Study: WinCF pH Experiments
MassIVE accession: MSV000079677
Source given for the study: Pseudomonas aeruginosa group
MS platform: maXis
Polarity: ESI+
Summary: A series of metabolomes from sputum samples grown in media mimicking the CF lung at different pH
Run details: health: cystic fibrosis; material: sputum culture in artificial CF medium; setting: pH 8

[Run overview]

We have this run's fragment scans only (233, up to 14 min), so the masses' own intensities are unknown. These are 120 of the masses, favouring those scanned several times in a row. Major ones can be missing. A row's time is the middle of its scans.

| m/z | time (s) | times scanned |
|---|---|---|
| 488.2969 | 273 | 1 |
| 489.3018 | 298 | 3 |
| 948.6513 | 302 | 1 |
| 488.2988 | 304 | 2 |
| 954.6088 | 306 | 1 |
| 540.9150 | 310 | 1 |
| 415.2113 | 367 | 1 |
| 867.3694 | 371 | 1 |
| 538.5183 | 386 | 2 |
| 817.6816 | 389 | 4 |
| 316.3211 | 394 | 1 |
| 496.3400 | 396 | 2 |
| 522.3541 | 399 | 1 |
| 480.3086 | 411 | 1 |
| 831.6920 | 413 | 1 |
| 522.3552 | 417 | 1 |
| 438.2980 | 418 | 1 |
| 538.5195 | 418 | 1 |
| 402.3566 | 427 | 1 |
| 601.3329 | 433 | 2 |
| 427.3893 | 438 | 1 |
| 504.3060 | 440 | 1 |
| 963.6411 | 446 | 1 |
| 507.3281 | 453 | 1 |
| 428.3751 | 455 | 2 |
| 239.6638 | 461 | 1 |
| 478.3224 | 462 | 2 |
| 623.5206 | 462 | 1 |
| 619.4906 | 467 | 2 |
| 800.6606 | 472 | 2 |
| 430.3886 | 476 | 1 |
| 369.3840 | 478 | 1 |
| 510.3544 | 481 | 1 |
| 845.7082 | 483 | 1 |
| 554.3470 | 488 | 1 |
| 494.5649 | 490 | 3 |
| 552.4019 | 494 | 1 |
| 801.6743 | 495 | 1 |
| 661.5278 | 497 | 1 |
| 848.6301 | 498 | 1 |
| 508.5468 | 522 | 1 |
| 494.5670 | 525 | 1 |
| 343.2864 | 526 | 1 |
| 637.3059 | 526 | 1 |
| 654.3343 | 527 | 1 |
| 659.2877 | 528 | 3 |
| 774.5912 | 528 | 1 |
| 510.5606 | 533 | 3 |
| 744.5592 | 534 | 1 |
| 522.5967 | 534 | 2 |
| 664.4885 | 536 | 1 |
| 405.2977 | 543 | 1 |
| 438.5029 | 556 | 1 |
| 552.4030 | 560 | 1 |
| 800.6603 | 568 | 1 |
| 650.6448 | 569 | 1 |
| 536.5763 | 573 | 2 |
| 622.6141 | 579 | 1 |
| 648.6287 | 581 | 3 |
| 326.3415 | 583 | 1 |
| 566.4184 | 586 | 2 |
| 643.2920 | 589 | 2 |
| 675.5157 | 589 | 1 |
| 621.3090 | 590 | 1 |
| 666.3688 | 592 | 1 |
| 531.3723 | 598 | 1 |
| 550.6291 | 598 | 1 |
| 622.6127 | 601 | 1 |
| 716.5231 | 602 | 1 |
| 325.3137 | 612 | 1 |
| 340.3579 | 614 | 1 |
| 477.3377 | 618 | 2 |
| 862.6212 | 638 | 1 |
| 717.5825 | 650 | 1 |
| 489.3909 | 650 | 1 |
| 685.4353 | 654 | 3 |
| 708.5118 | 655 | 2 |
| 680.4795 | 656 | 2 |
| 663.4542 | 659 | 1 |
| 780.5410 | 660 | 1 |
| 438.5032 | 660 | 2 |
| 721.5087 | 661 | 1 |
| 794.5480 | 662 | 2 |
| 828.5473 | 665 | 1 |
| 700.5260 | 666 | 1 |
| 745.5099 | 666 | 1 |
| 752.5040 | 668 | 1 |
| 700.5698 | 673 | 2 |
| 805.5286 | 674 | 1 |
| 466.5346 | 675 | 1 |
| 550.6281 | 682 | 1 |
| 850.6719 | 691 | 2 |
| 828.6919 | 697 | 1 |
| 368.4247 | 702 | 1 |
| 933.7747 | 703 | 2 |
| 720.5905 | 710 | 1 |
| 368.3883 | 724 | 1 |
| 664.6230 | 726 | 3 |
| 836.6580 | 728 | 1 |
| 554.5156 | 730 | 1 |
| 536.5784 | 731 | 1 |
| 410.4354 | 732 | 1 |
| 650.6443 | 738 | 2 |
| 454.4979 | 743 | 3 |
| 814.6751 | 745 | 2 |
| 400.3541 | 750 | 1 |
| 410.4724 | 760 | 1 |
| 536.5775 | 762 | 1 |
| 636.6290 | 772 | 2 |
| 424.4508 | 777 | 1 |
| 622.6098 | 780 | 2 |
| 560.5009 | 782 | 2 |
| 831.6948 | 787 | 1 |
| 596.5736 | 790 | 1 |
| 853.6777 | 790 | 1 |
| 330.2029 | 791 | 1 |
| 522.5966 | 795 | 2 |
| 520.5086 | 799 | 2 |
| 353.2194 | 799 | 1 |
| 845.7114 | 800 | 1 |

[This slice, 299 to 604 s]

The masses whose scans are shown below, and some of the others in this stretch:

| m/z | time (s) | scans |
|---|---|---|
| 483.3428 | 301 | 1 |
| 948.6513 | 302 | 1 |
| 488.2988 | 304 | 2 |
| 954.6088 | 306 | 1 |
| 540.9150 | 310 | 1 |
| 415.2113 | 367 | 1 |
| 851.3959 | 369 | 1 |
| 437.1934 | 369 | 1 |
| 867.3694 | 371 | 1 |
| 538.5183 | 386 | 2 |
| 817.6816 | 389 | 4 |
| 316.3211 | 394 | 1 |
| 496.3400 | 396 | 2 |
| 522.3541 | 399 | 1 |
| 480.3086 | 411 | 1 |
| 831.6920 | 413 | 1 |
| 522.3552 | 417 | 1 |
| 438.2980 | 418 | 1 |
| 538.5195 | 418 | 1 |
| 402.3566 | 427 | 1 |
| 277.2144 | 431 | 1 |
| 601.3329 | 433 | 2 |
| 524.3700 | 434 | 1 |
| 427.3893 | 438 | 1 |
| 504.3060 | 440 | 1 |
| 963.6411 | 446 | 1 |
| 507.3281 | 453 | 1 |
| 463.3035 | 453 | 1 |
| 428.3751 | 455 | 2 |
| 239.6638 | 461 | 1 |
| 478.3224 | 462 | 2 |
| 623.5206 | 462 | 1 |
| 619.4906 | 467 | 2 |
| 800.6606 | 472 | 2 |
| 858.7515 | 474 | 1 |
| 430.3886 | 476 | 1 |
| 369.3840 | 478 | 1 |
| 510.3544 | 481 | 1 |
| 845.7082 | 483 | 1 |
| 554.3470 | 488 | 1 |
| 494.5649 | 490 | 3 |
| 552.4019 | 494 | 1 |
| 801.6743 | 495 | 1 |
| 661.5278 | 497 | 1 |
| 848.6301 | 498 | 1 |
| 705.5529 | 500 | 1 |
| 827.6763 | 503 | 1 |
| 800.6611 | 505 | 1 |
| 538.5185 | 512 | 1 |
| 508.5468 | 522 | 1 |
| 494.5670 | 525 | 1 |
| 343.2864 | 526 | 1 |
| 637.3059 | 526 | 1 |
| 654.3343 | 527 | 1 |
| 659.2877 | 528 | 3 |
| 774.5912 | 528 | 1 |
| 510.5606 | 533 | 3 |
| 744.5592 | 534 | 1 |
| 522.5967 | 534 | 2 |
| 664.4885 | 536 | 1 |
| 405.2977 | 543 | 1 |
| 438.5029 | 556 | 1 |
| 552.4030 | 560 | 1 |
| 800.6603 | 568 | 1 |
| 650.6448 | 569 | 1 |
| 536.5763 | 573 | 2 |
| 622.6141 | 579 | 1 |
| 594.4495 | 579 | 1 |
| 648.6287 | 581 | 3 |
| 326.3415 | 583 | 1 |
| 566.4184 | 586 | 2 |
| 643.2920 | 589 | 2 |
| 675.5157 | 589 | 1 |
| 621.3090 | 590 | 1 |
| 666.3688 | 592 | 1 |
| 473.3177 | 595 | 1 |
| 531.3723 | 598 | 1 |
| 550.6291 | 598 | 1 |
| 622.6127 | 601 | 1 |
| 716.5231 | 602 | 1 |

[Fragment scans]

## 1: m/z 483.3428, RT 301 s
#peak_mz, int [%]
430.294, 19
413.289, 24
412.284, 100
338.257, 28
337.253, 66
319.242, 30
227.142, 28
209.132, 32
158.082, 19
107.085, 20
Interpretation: Tentatively glycocholic acid, CC(CCC(=O)NCC(=O)O)C1CCC2C3C(O)CC4CC(O)CCC4(C)C3CC(O)C12C (C26H43NO6, [M+NH4]+).
Candidates for C26H43NO6 [M+NH4]+, with the chance of each:
glycocholic acid, CC(CCC(=O)NCC(=O)O)C1CCC2C3C(O)CC4CC(O)CCC4(C)C3CC(O)C12C 0.53
CC(CCC(=O)NCC(=O)O)C1CCC2C3(O)CCC4CC(O)CCC4(C)C3CC(O)C12C 0.11
CC(CCC(=O)NCC(=O)O)C1CCC2C3CC(O)C4CC(O)CCC4(C)C3CC(O)C12C 0.04
other 0.32
Peak assignments:
430.294: C26H40NO4+ (loss of 2 H2O + NH3)
412.284: C26H38NO3+
337.253: C24H33O+
319.242: C24H31+
227.142: C16H19O+
209.132: C16H17+
158.082: C7H12NO3+
107.085: C8H11+

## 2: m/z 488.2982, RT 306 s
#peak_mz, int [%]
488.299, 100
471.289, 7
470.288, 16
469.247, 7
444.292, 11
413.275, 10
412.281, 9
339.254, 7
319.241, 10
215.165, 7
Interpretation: Appears at about the same time as scan 1, and the two masses fit one molecule, C26H43NO6, as [M+NH4]+ there and [M+Na]+ here. So this ion is probably C26H43NNaO6+.
Peak assignments:
488.299: C26H43NNaO6+ precursor
470.288: C26H41NNaO5+ (loss of H2O)
412.281: C24H39NNaO3+ (loss of C2H4O3)
339.254: C20H35O4+
215.165: C12H23O3+

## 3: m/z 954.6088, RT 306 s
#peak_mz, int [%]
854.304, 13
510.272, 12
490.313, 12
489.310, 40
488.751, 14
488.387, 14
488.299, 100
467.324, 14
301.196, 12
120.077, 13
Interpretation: Ion formula probably C52H86N2NaO12+. The selected precursor is its M+1 isotope peak.

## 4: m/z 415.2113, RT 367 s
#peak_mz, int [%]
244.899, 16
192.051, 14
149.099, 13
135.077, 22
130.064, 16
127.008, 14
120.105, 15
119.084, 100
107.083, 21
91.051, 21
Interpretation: The ion is C24H31O6+. Some main peaks are unassigned, so the spectrum may be mixed.

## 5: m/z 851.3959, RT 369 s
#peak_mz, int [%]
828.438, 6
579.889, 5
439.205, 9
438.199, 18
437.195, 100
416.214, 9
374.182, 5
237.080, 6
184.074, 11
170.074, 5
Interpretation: Ion formula probably C48H60NaO12+. This scan alone may not settle the call.

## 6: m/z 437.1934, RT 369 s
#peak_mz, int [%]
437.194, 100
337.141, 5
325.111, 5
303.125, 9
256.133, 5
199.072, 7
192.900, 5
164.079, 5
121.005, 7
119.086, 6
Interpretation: Ion formula probably C24H30NaO6+. This scan alone may not settle the call.

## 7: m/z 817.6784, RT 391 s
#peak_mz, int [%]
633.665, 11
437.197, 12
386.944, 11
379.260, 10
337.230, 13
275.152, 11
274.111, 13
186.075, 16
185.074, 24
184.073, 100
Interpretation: A weak lead: PC O-38:2, C46H90NO7P, [M+NH4]+.
Peak assignments:
633.665: C42H85N2O+
275.152: C12H24N2O3P+

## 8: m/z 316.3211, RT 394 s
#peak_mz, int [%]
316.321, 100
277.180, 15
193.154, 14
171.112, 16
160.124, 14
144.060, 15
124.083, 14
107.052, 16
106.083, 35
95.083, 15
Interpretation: Ion formula probably C19H42NO2+. Some main peaks are unassigned, so the spectrum may be mixed.

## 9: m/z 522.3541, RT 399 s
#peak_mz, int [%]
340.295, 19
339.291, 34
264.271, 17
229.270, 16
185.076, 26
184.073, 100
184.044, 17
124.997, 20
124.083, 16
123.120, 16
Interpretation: Ion formula probably C26H53NO7P+.

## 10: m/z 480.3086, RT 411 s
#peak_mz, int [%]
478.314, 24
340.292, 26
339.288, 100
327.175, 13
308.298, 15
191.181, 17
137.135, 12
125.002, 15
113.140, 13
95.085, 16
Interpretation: Ion formula probably C23H47NO7P+.

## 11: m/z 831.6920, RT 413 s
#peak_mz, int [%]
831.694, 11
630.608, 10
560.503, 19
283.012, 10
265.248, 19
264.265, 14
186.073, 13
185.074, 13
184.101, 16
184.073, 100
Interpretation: Ion formula probably C47H96N2O7P+. This scan alone may not settle the call.

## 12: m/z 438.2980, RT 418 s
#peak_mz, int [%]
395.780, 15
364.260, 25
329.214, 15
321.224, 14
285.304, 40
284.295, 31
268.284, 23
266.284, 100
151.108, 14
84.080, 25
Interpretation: Ion formula probably C21H45NO6P+. This scan alone may not settle the call.

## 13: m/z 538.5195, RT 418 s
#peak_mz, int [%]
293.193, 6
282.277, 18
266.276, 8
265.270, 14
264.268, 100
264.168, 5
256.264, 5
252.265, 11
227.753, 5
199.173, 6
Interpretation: Level 3: Cer 18:1;O2/16:0 | C34H67NO3 | [M+H]+.
Peak assignments:
282.277: C18H36NO+
256.264: C16H34NO+

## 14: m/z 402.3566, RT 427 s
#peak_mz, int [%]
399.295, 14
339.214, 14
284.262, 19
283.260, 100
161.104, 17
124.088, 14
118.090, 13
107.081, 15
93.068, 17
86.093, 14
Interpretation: Ion formula probably C23H48NO4+. This scan alone may not settle the call. Some main peaks are unassigned, so the spectrum may be mixed.

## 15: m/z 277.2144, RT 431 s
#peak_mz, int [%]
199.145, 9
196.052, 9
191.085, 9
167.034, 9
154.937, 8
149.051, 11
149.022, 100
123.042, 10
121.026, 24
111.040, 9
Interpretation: Ion formula probably C18H29O2+. This scan alone may not settle the call. Some main peaks are unassigned, so the spectrum may be mixed.

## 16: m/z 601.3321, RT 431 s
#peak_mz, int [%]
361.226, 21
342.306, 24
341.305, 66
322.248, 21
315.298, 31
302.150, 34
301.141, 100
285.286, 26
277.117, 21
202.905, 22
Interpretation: The ion is C27H54O12P+. This scan alone may not settle the call.

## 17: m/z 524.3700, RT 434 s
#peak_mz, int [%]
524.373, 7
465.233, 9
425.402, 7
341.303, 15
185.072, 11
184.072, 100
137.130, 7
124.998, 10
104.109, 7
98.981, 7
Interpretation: The ion is C26H55NO7P+. Likely class: Glycerophospholipids.
Peak assignments:
524.373: C26H55NO7P+ precursor
341.303: C21H41O3+

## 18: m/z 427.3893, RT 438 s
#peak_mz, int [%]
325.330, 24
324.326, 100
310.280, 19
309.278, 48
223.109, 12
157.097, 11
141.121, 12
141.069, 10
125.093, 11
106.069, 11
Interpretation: Likely formula C25H50N2O3 ([M+H]+, ion C25H51N2O3+). This scan alone may not settle the call.
Candidates for C25H50N2O3 [M+H]+, with the chance of each:
carboxymethyl-dimethyl-[3-(octadecanoylamino)propyl]azanium, CCCCCCCCCCCCCCCCCC(=O)NCCC[N+](C)(C)CC(=O)[O-] 0.29
CC(C)CCCCCCCCCCCCCCC(=O)NCCC[N+](C)(C)CC(=O)[O-] 0.07
other 0.64
Peak assignments:
324.326: C21H42NO+
309.278: C20H37O2+
157.097: C7H13N2O2+
141.069: C11H9+

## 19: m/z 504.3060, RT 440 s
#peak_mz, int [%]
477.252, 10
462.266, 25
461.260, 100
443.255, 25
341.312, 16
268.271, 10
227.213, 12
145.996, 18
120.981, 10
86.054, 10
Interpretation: The ion is C23H48NNaO7P+. This scan alone may not settle the call.

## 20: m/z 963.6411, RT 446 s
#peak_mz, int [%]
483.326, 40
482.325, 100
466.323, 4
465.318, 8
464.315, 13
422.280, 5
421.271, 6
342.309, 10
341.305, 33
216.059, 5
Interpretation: Ion formula probably C46H97N2O14P2+. This scan alone may not settle the call.
Peak assignments:
422.280: C24H41NO3P+
341.305: C21H41O3+

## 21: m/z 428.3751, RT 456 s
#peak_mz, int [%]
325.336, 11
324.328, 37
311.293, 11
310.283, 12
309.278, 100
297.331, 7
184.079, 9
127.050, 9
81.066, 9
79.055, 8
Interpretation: Ion formula probably C25H50NO4+.
Peak assignments:
311.293: C20H39O2+
309.278: C20H37O2+
79.055: C6H7+

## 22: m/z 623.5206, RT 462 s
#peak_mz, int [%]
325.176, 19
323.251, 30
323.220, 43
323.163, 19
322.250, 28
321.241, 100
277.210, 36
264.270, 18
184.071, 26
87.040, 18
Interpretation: Ion formula probably C36H72NaO6+. This scan alone may not settle the call.

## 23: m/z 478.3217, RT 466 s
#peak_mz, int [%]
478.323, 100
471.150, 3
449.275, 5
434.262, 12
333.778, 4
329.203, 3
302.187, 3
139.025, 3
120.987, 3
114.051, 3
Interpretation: Ion formula probably C33H40N3+. This scan alone may not settle the call.

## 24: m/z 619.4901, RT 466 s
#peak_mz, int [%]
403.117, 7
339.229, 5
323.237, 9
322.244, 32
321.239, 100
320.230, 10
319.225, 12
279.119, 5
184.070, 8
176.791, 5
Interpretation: Ion formula probably C38H67O6+. This scan alone may not settle the call.

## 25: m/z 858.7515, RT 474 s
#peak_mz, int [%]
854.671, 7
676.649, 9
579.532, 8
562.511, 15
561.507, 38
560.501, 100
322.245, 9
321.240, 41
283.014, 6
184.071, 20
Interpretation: Ion formula probably C54H100NO6+.
Peak assignments:
579.532: C37H71O4+
561.507: C33H69O6+
560.501: C36H66NO3+
321.240: C20H33O3+

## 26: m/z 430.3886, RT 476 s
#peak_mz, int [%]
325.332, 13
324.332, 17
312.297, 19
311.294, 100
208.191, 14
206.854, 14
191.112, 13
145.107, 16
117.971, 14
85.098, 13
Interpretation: Ion formula probably C25H52NO4+. Some main peaks are unassigned, so the spectrum may be mixed.

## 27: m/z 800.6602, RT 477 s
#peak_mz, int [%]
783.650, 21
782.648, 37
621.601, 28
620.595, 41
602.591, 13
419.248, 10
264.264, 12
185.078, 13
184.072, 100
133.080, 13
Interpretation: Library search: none. No confident formula. Precursor loses H2O to 782.648, C6H12O6 to 620.595.

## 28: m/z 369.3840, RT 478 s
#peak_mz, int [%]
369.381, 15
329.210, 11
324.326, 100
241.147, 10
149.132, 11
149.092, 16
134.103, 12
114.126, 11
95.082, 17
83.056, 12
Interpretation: Ion formula probably C23H49N2O+.
Candidates for C23H48N2O [M+H]+, with the chance of each:
Stearamidopropyl dimethylamine, CCCCCCCCCCCCCCCCCC(=O)NCCCN(C)C 0.26
N-[3-(dimethylamino)propyl]-16-methylheptadecanamide, CC(C)CCCCCCCCCCCCCCC(=O)NCCCN(C)C 0.12
N-[1-(dimethylamino)propan-2-yl]octadecanamide, CCCCCCCCCCCCCCCCCC(=O)NC(C)CN(C)C 0.06
other 0.56
Peak assignments:
369.381: C23H49N2O+ precursor
324.326: C21H42NO+ (loss of C2H7N)
149.132: C11H17+

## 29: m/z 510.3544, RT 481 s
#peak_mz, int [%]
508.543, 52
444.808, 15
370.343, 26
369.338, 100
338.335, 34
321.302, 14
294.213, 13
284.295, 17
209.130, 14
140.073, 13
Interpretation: [M+H]+ of LPE 20:0, C25H52NO7P (rule-based lipid annotation).
Peak assignments:
369.338: C23H45O3+
284.295: C18H38NO+
209.130: C9H22O3P+

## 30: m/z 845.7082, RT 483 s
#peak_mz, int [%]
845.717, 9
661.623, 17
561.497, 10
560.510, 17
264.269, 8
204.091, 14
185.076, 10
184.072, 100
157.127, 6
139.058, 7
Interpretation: A weak lead: PC O-40:2, C48H94NO7P, [M+NH4]+.
Peak assignments:
845.717: C48H98N2O7P+ precursor
561.497: C33H70O4P+

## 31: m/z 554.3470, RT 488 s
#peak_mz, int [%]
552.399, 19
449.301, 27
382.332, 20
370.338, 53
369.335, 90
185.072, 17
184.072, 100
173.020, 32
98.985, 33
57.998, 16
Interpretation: Ion formula probably C26H53NO9P+. This scan alone may not settle the call.
Peak assignments:
449.301: C23H46O6P+
382.332: C23H44NO3+
369.335: C23H45O3+
173.020: C3H10O6P+
98.985: H4O4P+

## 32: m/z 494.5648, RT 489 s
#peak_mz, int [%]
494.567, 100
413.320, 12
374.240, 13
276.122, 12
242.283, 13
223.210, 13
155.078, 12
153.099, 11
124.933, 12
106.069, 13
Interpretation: Ion formula probably C34H72N+. Some main peaks are unassigned, so the spectrum may be mixed.

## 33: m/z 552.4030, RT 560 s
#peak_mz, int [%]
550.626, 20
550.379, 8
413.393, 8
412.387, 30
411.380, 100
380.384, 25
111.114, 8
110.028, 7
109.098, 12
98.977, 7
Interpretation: Lipid: LPE 23:0 (C28H58NO7P, [M+H]+).
Peak assignments:
411.380: C26H51O3+

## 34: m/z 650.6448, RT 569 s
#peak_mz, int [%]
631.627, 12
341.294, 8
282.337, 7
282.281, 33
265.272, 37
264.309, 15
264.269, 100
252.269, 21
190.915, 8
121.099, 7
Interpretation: ceramide; Cer 18:1;O2/24:0; C42H83NO3; [M+H]+.
Peak assignments:
252.269: C17H34N+

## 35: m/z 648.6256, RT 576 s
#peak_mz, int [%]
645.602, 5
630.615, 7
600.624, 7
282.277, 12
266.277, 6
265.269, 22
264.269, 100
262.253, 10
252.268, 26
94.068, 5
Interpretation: Cer 18:1;O2/24:1, C42H81NO3, [M+H]+; ceramide by its class-specific fragments. Double-bond positions are not determined.
Peak assignments:
630.615: C42H80NO2+ (loss of H2O)
282.277: C18H36NO+
262.253: C18H32N+
252.268: C17H34N+

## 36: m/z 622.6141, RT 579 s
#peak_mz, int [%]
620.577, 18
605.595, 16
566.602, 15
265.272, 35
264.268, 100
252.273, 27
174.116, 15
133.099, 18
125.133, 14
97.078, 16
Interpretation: [M+H]+ of Cer 18:1;O2/22:0, C40H79NO3 (rule-based lipid annotation). Double-bond positions are not determined.
Peak assignments:
125.133: C9H17+

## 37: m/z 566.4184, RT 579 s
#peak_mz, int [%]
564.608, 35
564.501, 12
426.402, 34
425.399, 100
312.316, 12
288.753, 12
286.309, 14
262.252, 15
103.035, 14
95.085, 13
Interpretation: Level 3: LPE 24:0 | C29H60NO7P | [M+H]+. The spectrum gives chain length, not branching or attachment site.
Peak assignments:
425.399: C27H53O3+
286.309: C18H40NO+
262.252: C18H32N+
95.085: C7H11+

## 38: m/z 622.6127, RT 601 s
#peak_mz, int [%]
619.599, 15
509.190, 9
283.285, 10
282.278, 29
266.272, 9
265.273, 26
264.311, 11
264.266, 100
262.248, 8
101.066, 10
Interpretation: Lipid: Cer 18:1;O2/22:0 (C40H79NO3, [M+H]+).
Peak assignments:
282.278: C18H36NO+

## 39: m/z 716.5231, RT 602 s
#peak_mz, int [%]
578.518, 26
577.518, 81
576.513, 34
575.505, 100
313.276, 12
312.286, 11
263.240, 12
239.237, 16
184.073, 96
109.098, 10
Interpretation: The ion is C39H75NO8P+. Likely class: Glycerophospholipids.
Peak assignments:
577.518: C37H69O4+
576.513: C33H71NO4P+
575.505: C37H67O4+
313.276: C22H35N+•
239.237: C16H31O+

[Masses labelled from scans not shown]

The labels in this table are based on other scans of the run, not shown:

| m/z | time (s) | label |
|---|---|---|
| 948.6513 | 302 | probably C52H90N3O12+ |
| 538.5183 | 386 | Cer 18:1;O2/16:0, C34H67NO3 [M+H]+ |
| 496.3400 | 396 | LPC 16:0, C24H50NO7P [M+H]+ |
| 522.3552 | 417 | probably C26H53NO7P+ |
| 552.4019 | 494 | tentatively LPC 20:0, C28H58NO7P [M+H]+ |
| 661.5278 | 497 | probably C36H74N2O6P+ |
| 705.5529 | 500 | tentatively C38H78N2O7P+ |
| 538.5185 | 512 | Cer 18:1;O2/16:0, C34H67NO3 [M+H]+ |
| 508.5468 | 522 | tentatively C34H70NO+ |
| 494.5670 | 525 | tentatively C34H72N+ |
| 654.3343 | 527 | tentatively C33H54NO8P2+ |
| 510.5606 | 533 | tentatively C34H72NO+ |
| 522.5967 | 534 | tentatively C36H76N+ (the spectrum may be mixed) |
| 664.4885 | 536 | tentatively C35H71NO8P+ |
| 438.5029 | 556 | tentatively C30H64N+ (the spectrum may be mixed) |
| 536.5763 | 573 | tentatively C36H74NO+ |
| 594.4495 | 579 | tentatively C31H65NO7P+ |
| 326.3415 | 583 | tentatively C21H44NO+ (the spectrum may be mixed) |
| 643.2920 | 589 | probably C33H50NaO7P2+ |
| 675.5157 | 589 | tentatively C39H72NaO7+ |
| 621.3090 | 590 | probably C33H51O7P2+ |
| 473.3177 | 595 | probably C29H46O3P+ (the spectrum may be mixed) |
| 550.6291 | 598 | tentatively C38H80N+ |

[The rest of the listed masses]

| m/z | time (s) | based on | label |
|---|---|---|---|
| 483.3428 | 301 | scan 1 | tentatively glycocholic acid, C26H43NO6 [M+NH4]+ |
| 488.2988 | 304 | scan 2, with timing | probably [M+Na]+ of the molecule that gives 483.3428 (tentatively glycocholic acid) |
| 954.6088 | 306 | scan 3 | perhaps an isotope peak of C52H86N2NaO12+ |
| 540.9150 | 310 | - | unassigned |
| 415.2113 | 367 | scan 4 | probably C24H31O6+ (the spectrum may be mixed) |
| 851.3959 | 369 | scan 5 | tentatively C48H60NaO12+ |
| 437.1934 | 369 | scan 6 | tentatively C24H30NaO6+ |
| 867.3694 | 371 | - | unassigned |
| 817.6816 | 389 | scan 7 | tentatively PC O-38:2, C46H90NO7P [M+NH4]+ |
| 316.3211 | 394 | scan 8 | tentatively C19H42NO2+ (the spectrum may be mixed) |
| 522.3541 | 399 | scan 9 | tentatively C26H53NO7P+ |
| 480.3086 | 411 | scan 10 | tentatively C23H47NO7P+ |
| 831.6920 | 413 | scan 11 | tentatively C47H96N2O7P+ |
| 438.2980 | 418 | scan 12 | tentatively C21H45NO6P+ |
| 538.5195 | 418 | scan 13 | Cer 18:1;O2/16:0, C34H67NO3 [M+H]+ |
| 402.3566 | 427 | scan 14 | tentatively C23H48NO4+ (the spectrum may be mixed) |
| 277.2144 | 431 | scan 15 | tentatively C18H29O2+ (the spectrum may be mixed) |
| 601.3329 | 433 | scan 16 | probably C27H54O12P+ |
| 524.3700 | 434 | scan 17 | C26H55NO7P+ |
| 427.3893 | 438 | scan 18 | probably C25H50N2O3 [M+H]+ |
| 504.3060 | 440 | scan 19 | probably C23H48NNaO7P+ |
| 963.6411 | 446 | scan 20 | tentatively C46H97N2O14P2+ |
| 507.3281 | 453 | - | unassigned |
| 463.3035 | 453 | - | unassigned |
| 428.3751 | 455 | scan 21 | tentatively C25H50NO4+ |
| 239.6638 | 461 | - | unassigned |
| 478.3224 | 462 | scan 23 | tentatively C33H40N3+ |
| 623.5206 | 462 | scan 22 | tentatively C36H72NaO6+ |
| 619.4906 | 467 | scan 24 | tentatively C38H67O6+ |
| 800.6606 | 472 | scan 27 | unassigned |
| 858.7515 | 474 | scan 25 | tentatively C54H100NO6+ |
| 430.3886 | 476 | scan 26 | tentatively C25H52NO4+ (the spectrum may be mixed) |
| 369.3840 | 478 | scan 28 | tentatively C23H49N2O+ |
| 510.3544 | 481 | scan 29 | LPE 20:0, C25H52NO7P [M+H]+ |
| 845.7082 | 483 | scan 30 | tentatively PC O-40:2, C48H94NO7P [M+NH4]+ |
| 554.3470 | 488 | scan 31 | tentatively C26H53NO9P+ |
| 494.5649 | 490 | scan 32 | tentatively C34H72N+ (the spectrum may be mixed) |
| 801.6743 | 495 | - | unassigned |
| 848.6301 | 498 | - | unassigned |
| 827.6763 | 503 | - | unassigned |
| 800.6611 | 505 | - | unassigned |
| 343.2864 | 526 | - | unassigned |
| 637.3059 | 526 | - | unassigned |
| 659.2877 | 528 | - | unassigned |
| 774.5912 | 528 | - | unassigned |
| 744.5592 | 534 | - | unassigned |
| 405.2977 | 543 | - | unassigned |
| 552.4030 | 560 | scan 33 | LPE 23:0, C28H58NO7P [M+H]+ |
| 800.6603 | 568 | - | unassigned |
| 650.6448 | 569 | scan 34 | Cer 18:1;O2/24:0, C42H83NO3 [M+H]+ |
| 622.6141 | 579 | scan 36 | Cer 18:1;O2/22:0, C40H79NO3 [M+H]+ |
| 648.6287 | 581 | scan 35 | Cer 18:1;O2/24:1, C42H81NO3 [M+H]+ |
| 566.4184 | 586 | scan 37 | LPE 24:0, C29H60NO7P [M+H]+ |
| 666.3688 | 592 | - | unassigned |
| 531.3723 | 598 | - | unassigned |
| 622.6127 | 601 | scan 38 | Cer 18:1;O2/22:0, C40H79NO3 [M+H]+ |
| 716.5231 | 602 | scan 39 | C39H75NO8P+ |

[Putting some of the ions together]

- At 301 s, 2 masses probably come from one molecule, tentatively glycocholic acid (C26H43NO6): 483.3428 [M+NH4]+ and 488.2988 [M+Na]+.